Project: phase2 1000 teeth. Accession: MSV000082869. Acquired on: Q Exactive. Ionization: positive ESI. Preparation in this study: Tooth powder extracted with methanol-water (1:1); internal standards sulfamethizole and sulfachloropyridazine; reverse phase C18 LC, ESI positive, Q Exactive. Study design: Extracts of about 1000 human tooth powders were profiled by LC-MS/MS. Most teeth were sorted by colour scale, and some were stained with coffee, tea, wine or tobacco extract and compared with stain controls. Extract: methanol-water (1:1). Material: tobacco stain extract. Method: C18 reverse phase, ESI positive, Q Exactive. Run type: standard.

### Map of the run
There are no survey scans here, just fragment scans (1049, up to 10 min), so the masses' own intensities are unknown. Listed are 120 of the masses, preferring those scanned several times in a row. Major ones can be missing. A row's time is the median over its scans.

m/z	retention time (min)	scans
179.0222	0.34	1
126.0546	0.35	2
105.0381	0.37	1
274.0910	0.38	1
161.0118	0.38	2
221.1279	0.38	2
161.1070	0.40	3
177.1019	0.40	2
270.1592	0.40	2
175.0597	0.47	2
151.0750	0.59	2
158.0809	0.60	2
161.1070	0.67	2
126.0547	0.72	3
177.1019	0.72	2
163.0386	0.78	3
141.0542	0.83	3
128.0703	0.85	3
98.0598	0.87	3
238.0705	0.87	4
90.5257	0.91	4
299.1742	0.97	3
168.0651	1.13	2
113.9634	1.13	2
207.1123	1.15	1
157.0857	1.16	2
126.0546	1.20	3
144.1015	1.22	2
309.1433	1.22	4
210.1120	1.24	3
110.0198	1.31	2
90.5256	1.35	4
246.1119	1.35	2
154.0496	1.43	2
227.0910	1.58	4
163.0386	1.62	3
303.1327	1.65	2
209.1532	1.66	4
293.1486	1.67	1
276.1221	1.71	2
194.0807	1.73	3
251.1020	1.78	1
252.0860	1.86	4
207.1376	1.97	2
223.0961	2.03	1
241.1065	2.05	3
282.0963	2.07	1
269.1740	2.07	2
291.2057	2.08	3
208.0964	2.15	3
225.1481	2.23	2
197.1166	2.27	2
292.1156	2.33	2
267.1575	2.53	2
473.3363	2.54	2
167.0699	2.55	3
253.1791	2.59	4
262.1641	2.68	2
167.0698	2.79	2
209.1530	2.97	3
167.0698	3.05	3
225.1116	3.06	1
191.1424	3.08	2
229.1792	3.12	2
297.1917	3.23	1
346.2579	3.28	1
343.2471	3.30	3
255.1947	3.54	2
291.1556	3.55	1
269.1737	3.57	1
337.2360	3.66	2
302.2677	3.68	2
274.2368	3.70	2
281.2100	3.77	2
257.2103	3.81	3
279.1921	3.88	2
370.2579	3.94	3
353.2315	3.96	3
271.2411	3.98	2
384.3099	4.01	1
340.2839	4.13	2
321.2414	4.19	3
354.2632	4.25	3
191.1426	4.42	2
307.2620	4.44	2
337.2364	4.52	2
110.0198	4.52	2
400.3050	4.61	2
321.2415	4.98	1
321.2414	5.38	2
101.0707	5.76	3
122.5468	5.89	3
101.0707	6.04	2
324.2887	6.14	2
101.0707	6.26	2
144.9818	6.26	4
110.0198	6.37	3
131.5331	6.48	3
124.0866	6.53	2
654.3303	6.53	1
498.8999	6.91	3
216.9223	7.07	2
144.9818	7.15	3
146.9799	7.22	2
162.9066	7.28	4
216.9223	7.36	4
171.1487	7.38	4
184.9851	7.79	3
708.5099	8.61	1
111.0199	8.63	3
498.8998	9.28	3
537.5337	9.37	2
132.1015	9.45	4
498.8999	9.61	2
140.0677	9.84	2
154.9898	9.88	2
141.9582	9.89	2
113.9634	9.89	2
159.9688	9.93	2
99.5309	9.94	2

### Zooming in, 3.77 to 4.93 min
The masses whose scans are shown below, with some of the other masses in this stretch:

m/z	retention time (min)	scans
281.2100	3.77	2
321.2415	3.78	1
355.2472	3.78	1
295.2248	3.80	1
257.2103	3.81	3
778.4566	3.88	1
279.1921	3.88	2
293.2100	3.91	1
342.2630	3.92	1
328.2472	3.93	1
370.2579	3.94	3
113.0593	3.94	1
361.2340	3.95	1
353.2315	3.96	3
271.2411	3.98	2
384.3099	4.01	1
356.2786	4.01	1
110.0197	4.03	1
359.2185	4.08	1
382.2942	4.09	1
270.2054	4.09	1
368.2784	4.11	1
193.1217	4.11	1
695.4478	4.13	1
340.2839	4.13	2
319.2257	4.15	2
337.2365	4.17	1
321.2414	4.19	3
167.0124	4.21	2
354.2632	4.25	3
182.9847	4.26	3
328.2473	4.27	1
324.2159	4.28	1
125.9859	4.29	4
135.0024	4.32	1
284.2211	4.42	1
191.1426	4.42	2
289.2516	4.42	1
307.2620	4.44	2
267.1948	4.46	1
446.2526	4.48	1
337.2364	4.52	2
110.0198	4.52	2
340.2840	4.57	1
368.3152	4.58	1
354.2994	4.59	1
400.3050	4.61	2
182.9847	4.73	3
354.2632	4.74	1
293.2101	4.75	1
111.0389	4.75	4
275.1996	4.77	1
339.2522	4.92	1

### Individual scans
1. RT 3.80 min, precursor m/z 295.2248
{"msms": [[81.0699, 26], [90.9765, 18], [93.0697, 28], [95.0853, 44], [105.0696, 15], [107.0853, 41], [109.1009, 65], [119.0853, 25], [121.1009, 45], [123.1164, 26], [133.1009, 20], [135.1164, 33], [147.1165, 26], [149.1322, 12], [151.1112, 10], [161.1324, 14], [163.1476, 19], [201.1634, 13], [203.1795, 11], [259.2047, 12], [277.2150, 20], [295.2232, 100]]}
Tentative: FA 18:3;O (C18H30O3, [M+H]+). Only the carbons, unsaturation and extra oxygens of the chain are known.
Fragment ions:
- 81.0699 C6H9+
- 93.0697 C7H9+
- 95.0853 C7H11+
- 105.0696 C8H9+
- 107.0853 C8H11+
- 109.1009 C8H13+
- 119.0853 C9H11+
- 121.1009 C9H13+
- 123.1164 C9H15+
- 133.1009 C10H13+
- 135.1164 C10H15+
- 147.1165 C11H15+
- 149.1322 C11H17+
- 151.1112 C10H15O+
- 161.1324 C12H17+
- 163.1476 C12H19+
- 259.2047 C18H27O+ (2 H2O lost)
- 277.2150 C18H29O2+ (H2O lost)
- 295.2232 C18H31O3+ (precursor)

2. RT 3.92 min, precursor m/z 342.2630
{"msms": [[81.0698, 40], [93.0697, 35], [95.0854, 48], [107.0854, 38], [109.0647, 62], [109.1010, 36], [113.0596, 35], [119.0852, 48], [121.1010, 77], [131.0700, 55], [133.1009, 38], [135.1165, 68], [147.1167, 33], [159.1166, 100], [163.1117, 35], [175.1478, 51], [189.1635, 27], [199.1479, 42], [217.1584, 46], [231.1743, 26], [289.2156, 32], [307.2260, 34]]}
Tentative composition C19H36NO4+. (p = 0.78).
Fragment ions:
- 81.0698 C6H9+
- 93.0697 C7H9+
- 95.0854 C7H11+
- 107.0854 C8H11+
- 109.0647 C7H9O+
- 109.1010 C8H13+
- 113.0596 C6H9O2+
- 119.0852 C9H11+
- 121.1010 C9H13+
- 131.0700 C6H11O3+
- 133.1009 C10H13+
- 135.1165 C10H15+
- 147.1167 C11H15+
- 159.1166 C12H15+
- 163.1117 C11H15O+
- 175.1478 C13H19+
- 231.1743 C16H23O+
- 289.2156 C19H29O2+ (2 H2O + NH3 lost)
- 307.2260 C19H31O3+ (H2O + NH3 lost)

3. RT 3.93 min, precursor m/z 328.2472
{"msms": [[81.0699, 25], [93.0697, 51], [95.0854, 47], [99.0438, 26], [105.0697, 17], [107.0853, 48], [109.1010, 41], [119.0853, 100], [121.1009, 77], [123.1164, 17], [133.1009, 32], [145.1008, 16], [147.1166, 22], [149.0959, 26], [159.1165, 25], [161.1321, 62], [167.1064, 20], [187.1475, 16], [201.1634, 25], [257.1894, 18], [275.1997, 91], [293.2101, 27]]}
Ion formula C18H34NO4+; adduct and structure open. (p = 0.99).
Fragment ions:
- 81.0699 C6H9+
- 93.0697 C7H9+
- 95.0854 C7H11+
- 99.0438 C5H7O2+
- 105.0697 C8H9+
- 107.0853 C8H11+
- 109.1010 C8H13+
- 119.0853 C9H11+
- 121.1009 C9H13+
- 123.1164 C9H15+
- 133.1009 C10H13+
- 145.1008 C11H13+
- 147.1166 C11H15+
- 149.0959 C10H13O+
- 159.1165 C12H15+
- 161.1321 C12H17+
- 167.1064 C10H15O2+
- 201.1634 C15H21+
- 257.1894 C18H25O+
- 275.1997 C18H27O2+ (2 H2O + NH3 lost)
- 293.2101 C18H29O3+ (H2O + NH3 lost)

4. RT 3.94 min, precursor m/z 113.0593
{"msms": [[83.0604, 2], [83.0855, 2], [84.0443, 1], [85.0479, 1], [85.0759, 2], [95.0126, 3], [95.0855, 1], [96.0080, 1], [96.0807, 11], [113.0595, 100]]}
Tentative composition C6H9O2+.

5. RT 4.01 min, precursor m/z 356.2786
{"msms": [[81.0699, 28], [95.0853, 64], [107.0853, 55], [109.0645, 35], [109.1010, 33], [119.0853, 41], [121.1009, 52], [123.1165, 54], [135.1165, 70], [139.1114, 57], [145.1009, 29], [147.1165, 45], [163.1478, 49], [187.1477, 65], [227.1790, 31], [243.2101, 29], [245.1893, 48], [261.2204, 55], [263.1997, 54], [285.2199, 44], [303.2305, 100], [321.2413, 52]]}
Ion formula C20H38NO4+; adduct and structure open. (p = 1.00).
Fragment ions:
- 81.0699 C6H9+
- 95.0853 C7H11+
- 107.0853 C8H11+
- 109.0645 C7H9O+
- 109.1010 C8H13+
- 119.0853 C9H11+
- 121.1009 C9H13+
- 123.1165 C9H15+
- 135.1165 C10H15+
- 139.1114 C9H15O+
- 145.1009 C11H13+
- 147.1165 C11H15+
- 163.1478 C12H19+
- 187.1477 C14H19+
- 227.1790 C17H23+
- 243.2101 C18H27+
- 245.1893 C17H25O+
- 261.2204 C18H29O+
- 263.1997 C17H27O2+
- 285.2199 C20H29O+
- 303.2305 C20H31O2+ (2 H2O + NH3 lost)
- 321.2413 C20H33O3+ (H2O + NH3 lost)

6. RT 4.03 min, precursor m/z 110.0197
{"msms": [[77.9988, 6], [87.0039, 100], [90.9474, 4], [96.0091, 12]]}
Likely inorganic or metal-containing ion. (p = 0.92)

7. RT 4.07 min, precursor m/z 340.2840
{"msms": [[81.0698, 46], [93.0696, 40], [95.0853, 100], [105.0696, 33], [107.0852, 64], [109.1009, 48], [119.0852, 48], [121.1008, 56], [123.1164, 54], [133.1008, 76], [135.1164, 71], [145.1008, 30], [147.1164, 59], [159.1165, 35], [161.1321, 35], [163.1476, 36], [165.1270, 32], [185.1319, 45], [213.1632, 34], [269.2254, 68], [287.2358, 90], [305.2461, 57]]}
Ion C20H38NO3+, likely [M+NH4]+ of C20H34O3; structure open. (p = 0.98).
Fragment ions:
- 81.0698 C6H9+
- 93.0696 C7H9+
- 95.0853 C7H11+
- 105.0696 C8H9+
- 107.0852 C8H11+
- 109.1009 C8H13+
- 119.0852 C9H11+
- 121.1008 C9H13+
- 123.1164 C9H15+
- 133.1008 C10H13+
- 135.1164 C10H15+
- 145.1008 C11H13+
- 147.1164 C11H15+
- 159.1165 C12H15+
- 161.1321 C12H17+
- 163.1476 C12H19+
- 165.1270 C11H17O+
- 185.1319 C14H17+
- 269.2254 C20H29+
- 287.2358 C20H31O+ (2 H2O + NH3 lost)
- 305.2461 C20H33O2+ (H2O + NH3 lost)

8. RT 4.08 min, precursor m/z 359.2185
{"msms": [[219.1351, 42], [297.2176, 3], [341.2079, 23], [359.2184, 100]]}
Ion C20H32NaO4+, likely [M+Na]+ of C20H32O4; structure open. (p = 0.98).
Fragment ions:
- 219.1351 C12H20NaO2+
- 297.2176 C19H30NaO+ (CH2O3 lost)
- 341.2079 C20H30NaO3+ (H2O lost)
- 359.2184 C20H32NaO4+ (precursor)

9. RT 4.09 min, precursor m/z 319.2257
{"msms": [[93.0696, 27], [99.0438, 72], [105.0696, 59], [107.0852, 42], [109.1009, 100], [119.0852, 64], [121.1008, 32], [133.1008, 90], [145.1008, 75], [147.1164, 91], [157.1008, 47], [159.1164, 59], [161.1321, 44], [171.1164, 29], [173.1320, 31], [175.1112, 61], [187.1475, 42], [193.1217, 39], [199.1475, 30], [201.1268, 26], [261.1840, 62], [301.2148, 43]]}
Ion formula C20H31O3+; adduct and structure open. (p = 1.00).
Fragment ions:
- 93.0696 C7H9+
- 99.0438 C5H7O2+
- 105.0696 C8H9+
- 107.0852 C8H11+
- 109.1009 C8H13+
- 119.0852 C9H11+
- 121.1008 C9H13+
- 133.1008 C10H13+
- 145.1008 C11H13+
- 147.1164 C11H15+
- 157.1008 C12H13+
- 159.1164 C12H15+
- 161.1321 C12H17+
- 171.1164 C13H15+
- 173.1320 C13H17+
- 175.1112 C12H15O+
- 187.1475 C14H19+
- 193.1217 C12H17O2+
- 199.1475 C15H19+
- 201.1268 C14H17O+
- 261.1840 C17H25O2+ (C3H6O lost)
- 301.2148 C20H29O2+ (H2O lost)

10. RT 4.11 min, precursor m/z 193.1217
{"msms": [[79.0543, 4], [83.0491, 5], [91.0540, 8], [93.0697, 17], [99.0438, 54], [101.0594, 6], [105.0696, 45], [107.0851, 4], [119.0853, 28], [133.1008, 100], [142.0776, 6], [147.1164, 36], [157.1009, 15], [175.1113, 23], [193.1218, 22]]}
Ion formula C12H17O2+; adduct and structure open. (p = 1.00).
Fragment ions:
- 79.0543 C6H7+
- 83.0491 C5H7O+
- 91.0540 C7H7+
- 93.0697 C7H9+
- 99.0438 C5H7O2+ (C7H10 lost)
- 101.0594 C5H9O2+ (C7H8 lost)
- 105.0696 C8H9+ (C4H8O2 lost)
- 107.0851 C8H11+ (C4H6O2 lost)
- 119.0853 C9H11+ (C3H6O2 lost)
- 133.1008 C10H13+ (C2H4O2 lost)
- 147.1164 C11H15+ (CH2O2 lost)
- 157.1009 C12H13+ (2 H2O lost)
- 175.1113 C12H15O+ (H2O lost)
- 193.1218 C12H17O2+ (precursor)

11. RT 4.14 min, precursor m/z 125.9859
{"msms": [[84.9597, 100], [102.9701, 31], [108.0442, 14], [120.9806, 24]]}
Likely calcium adduct ion: CaC3H4NO2+. (p = 0.65)

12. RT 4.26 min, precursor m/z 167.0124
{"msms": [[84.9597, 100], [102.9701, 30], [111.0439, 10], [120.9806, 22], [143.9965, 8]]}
Likely inorganic or metal-containing ion. (p = 0.80)

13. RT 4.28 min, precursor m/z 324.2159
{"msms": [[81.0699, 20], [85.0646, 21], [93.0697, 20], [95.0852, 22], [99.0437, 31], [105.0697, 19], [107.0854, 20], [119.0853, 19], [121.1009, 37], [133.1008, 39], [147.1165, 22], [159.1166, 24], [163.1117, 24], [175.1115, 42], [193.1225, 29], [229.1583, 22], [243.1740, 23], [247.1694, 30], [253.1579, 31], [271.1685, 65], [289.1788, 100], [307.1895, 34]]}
Ion C18H30NO4+, likely [M+NH4]+ of C18H26O4; structure open. (p = 0.99).
Fragment ions:
- 81.0699 C6H9+
- 85.0646 C5H9O+
- 93.0697 C7H9+
- 95.0852 C7H11+
- 99.0437 C5H7O2+
- 105.0697 C8H9+
- 107.0854 C8H11+
- 119.0853 C9H11+
- 121.1009 C9H13+
- 133.1008 C10H13+
- 147.1165 C11H15+
- 159.1166 C12H15+
- 163.1117 C11H15O+
- 175.1115 C12H15O+
- 193.1225 C12H17O2+
- 229.1583 C16H21O+
- 243.1740 C17H23O+
- 247.1694 C16H23O2+ (C2H7NO2 lost)
- 253.1579 C18H21O+
- 271.1685 C18H23O2+ (2 H2O + NH3 lost)
- 289.1788 C18H25O3+ (H2O + NH3 lost)
- 307.1895 C18H27O4+ (NH3 lost)

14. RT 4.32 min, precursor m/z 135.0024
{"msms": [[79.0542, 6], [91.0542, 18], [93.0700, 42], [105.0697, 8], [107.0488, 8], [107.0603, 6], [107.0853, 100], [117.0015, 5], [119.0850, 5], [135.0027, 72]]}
No confident formula. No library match.

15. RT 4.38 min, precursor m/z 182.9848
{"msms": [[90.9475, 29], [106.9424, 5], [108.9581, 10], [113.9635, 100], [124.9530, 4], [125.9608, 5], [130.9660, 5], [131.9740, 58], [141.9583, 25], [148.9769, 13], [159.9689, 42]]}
Likely iron adduct ion: FeC5H7N2O2+. (p = 0.91)

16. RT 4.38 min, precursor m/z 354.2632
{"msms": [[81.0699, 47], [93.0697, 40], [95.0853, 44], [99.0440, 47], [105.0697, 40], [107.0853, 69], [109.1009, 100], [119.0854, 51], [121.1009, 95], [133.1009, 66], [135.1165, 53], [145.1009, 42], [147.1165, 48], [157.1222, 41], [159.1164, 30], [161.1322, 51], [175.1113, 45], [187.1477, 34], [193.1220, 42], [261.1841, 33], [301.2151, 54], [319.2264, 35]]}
Ion C20H36NO4+, likely [M+NH4]+ of C20H32O4; structure open. (p = 0.97). Class: Prenol lipids.
Fragment ions:
- 81.0699 C6H9+
- 93.0697 C7H9+
- 95.0853 C7H11+
- 99.0440 C5H7O2+
- 105.0697 C8H9+
- 107.0853 C8H11+
- 109.1009 C8H13+
- 119.0854 C9H11+
- 121.1009 C9H13+
- 133.1009 C10H13+
- 135.1165 C10H15+
- 145.1009 C11H13+
- 147.1165 C11H15+
- 157.1222 C9H17O2+
- 159.1164 C12H15+
- 161.1322 C12H17+
- 175.1113 C12H15O+
- 187.1477 C14H19+
- 193.1220 C12H17O2+
- 261.1841 C17H25O2+
- 301.2151 C20H29O2+ (2 H2O + NH3 lost)
- 319.2264 C20H31O3+ (H2O + NH3 lost)

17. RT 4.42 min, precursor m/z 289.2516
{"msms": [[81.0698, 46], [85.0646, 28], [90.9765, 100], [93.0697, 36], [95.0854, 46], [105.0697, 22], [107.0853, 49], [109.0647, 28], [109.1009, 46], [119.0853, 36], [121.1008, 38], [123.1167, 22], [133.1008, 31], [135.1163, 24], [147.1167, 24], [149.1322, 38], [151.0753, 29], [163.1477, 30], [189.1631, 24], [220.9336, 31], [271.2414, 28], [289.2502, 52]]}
Ion formula C20H33O+; adduct and structure open. (p = 1.00).
Fragment ions:
- 81.0698 C6H9+
- 85.0646 C5H9O+
- 93.0697 C7H9+
- 95.0854 C7H11+
- 105.0697 C8H9+
- 107.0853 C8H11+
- 109.0647 C7H9O+
- 109.1009 C8H13+
- 119.0853 C9H11+
- 121.1008 C9H13+
- 123.1167 C9H15+
- 133.1008 C10H13+
- 135.1163 C10H15+
- 147.1167 C11H15+
- 149.1322 C11H17+
- 163.1477 C12H19+
- 189.1631 C14H21+
- 271.2414 C20H31+ (H2O lost)
- 289.2502 C20H33O+ (precursor)

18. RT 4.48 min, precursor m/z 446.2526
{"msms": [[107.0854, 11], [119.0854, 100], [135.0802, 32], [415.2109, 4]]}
Ion formula C25H36NO6+; adduct and structure open. (p = 1.00).
Fragment ions:
- 107.0854 C8H11+
- 119.0854 C9H11+
- 135.0802 C9H11O+
- 415.2109 C24H31O6+ (CH5N lost)

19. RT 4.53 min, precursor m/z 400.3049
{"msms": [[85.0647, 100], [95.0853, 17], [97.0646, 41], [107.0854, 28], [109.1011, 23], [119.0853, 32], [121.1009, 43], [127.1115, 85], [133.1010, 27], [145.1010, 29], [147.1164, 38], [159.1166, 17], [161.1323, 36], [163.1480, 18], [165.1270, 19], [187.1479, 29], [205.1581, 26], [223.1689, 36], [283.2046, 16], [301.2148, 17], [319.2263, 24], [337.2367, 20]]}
Ion formula C22H42NO5+; adduct and structure open. (p = 0.93).
Fragment ions:
- 85.0647 C5H9O+
- 95.0853 C7H11+
- 97.0646 C6H9O+
- 107.0854 C8H11+
- 109.1011 C8H13+
- 119.0853 C9H11+
- 121.1009 C9H13+
- 127.1115 C8H15O+
- 133.1010 C10H13+
- 145.1010 C11H13+
- 147.1164 C11H15+
- 159.1166 C12H15+
- 161.1323 C12H17+
- 163.1480 C12H19+
- 165.1270 C11H17O+
- 187.1479 C14H19+
- 205.1581 C14H21O+
- 223.1689 C14H23O2+
- 283.2046 C20H27O+
- 301.2148 C20H29O2+
- 319.2263 C20H31O3+
- 337.2367 C20H33O4+

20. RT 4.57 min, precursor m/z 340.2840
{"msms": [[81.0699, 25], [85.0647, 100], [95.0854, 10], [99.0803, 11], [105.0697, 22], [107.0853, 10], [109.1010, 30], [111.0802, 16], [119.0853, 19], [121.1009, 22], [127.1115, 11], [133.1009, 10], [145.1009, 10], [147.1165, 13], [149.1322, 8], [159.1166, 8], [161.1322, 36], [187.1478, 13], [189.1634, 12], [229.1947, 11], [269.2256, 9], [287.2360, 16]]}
Ion C20H38NO3+, likely [M+NH4]+ of C20H34O3; structure open. (p = 0.90).
Fragment ions:
- 81.0699 C6H9+
- 85.0647 C5H9O+
- 95.0854 C7H11+
- 99.0803 C6H11O+
- 105.0697 C8H9+
- 107.0853 C8H11+
- 109.1010 C8H13+
- 111.0802 C7H11O+
- 119.0853 C9H11+
- 121.1009 C9H13+
- 127.1115 C8H15O+
- 133.1009 C10H13+
- 145.1009 C11H13+
- 147.1165 C11H15+
- 149.1322 C11H17+
- 159.1166 C12H15+
- 161.1322 C12H17+
- 187.1478 C14H19+
- 229.1947 C17H25+
- 269.2256 C20H29+
- 287.2360 C20H31O+ (2 H2O + NH3 lost)

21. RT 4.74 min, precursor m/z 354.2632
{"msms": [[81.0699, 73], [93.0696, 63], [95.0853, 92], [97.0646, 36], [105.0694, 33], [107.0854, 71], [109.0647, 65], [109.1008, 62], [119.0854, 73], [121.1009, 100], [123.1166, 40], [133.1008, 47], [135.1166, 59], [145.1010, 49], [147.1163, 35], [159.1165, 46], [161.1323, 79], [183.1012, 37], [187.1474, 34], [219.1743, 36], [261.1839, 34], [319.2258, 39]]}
Ion C20H36NO4+, likely [M+NH4]+ of C20H32O4; structure open. (p = 0.95). Class: Prenol lipids.
Fragment ions:
- 81.0699 C6H9+
- 93.0696 C7H9+
- 95.0853 C7H11+
- 97.0646 C6H9O+
- 105.0694 C8H9+
- 107.0854 C8H11+
- 109.0647 C7H9O+
- 109.1008 C8H13+
- 119.0854 C9H11+
- 121.1009 C9H13+
- 123.1166 C9H15+
- 133.1008 C10H13+
- 135.1166 C10H15+
- 145.1010 C11H13+
- 147.1163 C11H15+
- 159.1165 C12H15+
- 161.1323 C12H17+
- 183.1012 C10H15O3+
- 187.1474 C14H19+
- 219.1743 C15H23O+
- 261.1839 C17H25O2+
- 319.2258 C20H31O3+ (H2O + NH3 lost)

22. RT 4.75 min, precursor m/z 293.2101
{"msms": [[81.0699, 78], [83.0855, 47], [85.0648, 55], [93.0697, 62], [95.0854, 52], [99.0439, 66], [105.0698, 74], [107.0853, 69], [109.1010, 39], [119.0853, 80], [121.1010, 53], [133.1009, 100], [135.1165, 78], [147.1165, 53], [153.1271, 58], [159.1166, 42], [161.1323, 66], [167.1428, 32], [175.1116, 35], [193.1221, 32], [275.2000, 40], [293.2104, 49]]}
Ion formula C18H29O3+; adduct and structure open. (p = 1.00).
Fragment ions:
- 81.0699 C6H9+
- 83.0855 C6H11+
- 85.0648 C5H9O+
- 93.0697 C7H9+
- 95.0854 C7H11+
- 99.0439 C5H7O2+
- 105.0698 C8H9+
- 107.0853 C8H11+
- 109.1010 C8H13+
- 119.0853 C9H11+
- 121.1010 C9H13+
- 133.1009 C10H13+
- 135.1165 C10H15+
- 147.1165 C11H15+
- 153.1271 C10H17O+
- 159.1166 C12H15+
- 161.1323 C12H17+
- 167.1428 C11H19O+
- 175.1116 C12H15O+
- 193.1221 C12H17O2+
- 275.2000 C18H27O2+ (H2O lost)
- 293.2104 C18H29O3+ (precursor)

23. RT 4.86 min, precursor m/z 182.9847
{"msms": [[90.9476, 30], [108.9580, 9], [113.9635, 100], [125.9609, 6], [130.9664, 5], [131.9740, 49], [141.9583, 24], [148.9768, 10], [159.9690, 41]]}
Likely iron adduct ion: FeC5H7N2O2+. (p = 0.91)

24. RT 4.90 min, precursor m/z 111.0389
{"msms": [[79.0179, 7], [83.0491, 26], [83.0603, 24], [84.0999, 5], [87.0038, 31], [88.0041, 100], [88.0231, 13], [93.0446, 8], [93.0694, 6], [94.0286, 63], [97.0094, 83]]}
No confident formula. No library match.

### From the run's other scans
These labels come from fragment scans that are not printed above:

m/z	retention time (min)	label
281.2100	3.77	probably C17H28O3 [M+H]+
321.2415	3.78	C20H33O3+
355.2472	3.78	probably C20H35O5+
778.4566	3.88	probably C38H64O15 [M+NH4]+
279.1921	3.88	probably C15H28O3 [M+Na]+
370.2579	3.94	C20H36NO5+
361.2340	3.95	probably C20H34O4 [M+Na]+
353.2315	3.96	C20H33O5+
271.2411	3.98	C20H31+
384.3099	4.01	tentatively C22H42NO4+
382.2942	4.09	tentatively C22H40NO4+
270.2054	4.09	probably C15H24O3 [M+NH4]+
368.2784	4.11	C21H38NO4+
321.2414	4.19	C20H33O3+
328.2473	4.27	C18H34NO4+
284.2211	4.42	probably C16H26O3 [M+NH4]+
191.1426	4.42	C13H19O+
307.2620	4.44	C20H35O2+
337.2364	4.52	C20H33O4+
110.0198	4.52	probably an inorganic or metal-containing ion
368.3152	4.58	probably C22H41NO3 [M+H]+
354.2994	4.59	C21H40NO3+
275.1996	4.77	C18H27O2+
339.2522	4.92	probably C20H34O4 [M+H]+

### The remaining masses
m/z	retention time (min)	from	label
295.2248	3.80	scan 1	tentatively FA 18:3;O or an isomer, C18H30O3 [M+H]+
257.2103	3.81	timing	probably [M+H]+ of the molecule that gives 279.1921 (C15H28O3)
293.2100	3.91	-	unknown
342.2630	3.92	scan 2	tentatively C19H36NO4+
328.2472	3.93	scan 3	C18H34NO4+
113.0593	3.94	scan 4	tentatively C6H9O2+
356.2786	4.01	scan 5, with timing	probably [M+NH4]+ of the molecule that gives 361.2340 (C20H34O4)
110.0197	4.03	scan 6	probably an inorganic or metal-containing ion
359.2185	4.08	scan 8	probably C20H32O4 [M+Na]+
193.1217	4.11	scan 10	C12H17O2+
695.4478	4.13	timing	probably [2M+Na]+ of the molecule that gives 359.2185 (C20H32O4)
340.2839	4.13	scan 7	probably C20H34O3 [M+NH4]+
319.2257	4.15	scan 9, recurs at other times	C20H31O3+ (perhaps background, or a peak's tail)
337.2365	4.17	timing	probably [M+H]+ of the molecule that gives 354.2632 (C20H32O4)
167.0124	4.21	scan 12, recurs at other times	probably an inorganic or metal-containing ion (perhaps background, or a peak's tail)
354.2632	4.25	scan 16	probably C20H32O4 [M+NH4]+
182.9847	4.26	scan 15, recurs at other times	probably an iron adduct ion (perhaps background, or a peak's tail)
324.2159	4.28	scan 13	probably C18H26O4 [M+NH4]+
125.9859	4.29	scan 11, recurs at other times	probably a calcium adduct ion (perhaps background, or a peak's tail)
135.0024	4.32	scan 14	unknown
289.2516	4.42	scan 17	C20H33O+
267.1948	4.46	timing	probably [M+H]+ of the molecule that gives 284.2211 (C16H26O3)
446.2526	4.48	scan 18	C25H36NO6+
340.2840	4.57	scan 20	probably C20H34O3 [M+NH4]+
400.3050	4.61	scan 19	C22H42NO5+
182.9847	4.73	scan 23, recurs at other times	probably an iron adduct ion (perhaps background, or a peak's tail)
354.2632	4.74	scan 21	probably C20H32O4 [M+NH4]+
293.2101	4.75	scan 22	C18H29O3+
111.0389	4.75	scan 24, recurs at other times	unknown (perhaps background, or a peak's tail)

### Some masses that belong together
- At 3.88 min, 2 masses probably come from one molecule, C15H28O3: 279.1921 [M+Na]+ and 257.2103 [M+H]+.
- At 3.95 min, 2 masses probably come from one molecule, C20H34O4: 361.2340 [M+Na]+ and 356.2786 [M+NH4]+.
- At 4.08 min, 2 masses probably come from one molecule, C20H32O4: 359.2185 [M+Na]+ and 695.4478 [2M+Na]+.
- At 4.25 min, 2 masses probably come from one molecule, C20H32O4: 354.2632 [M+NH4]+ and 337.2365 [M+H]+.
- At 4.42 min, 2 masses probably come from one molecule, C16H26O3: 284.2211 [M+NH4]+ and 267.1948 [M+H]+.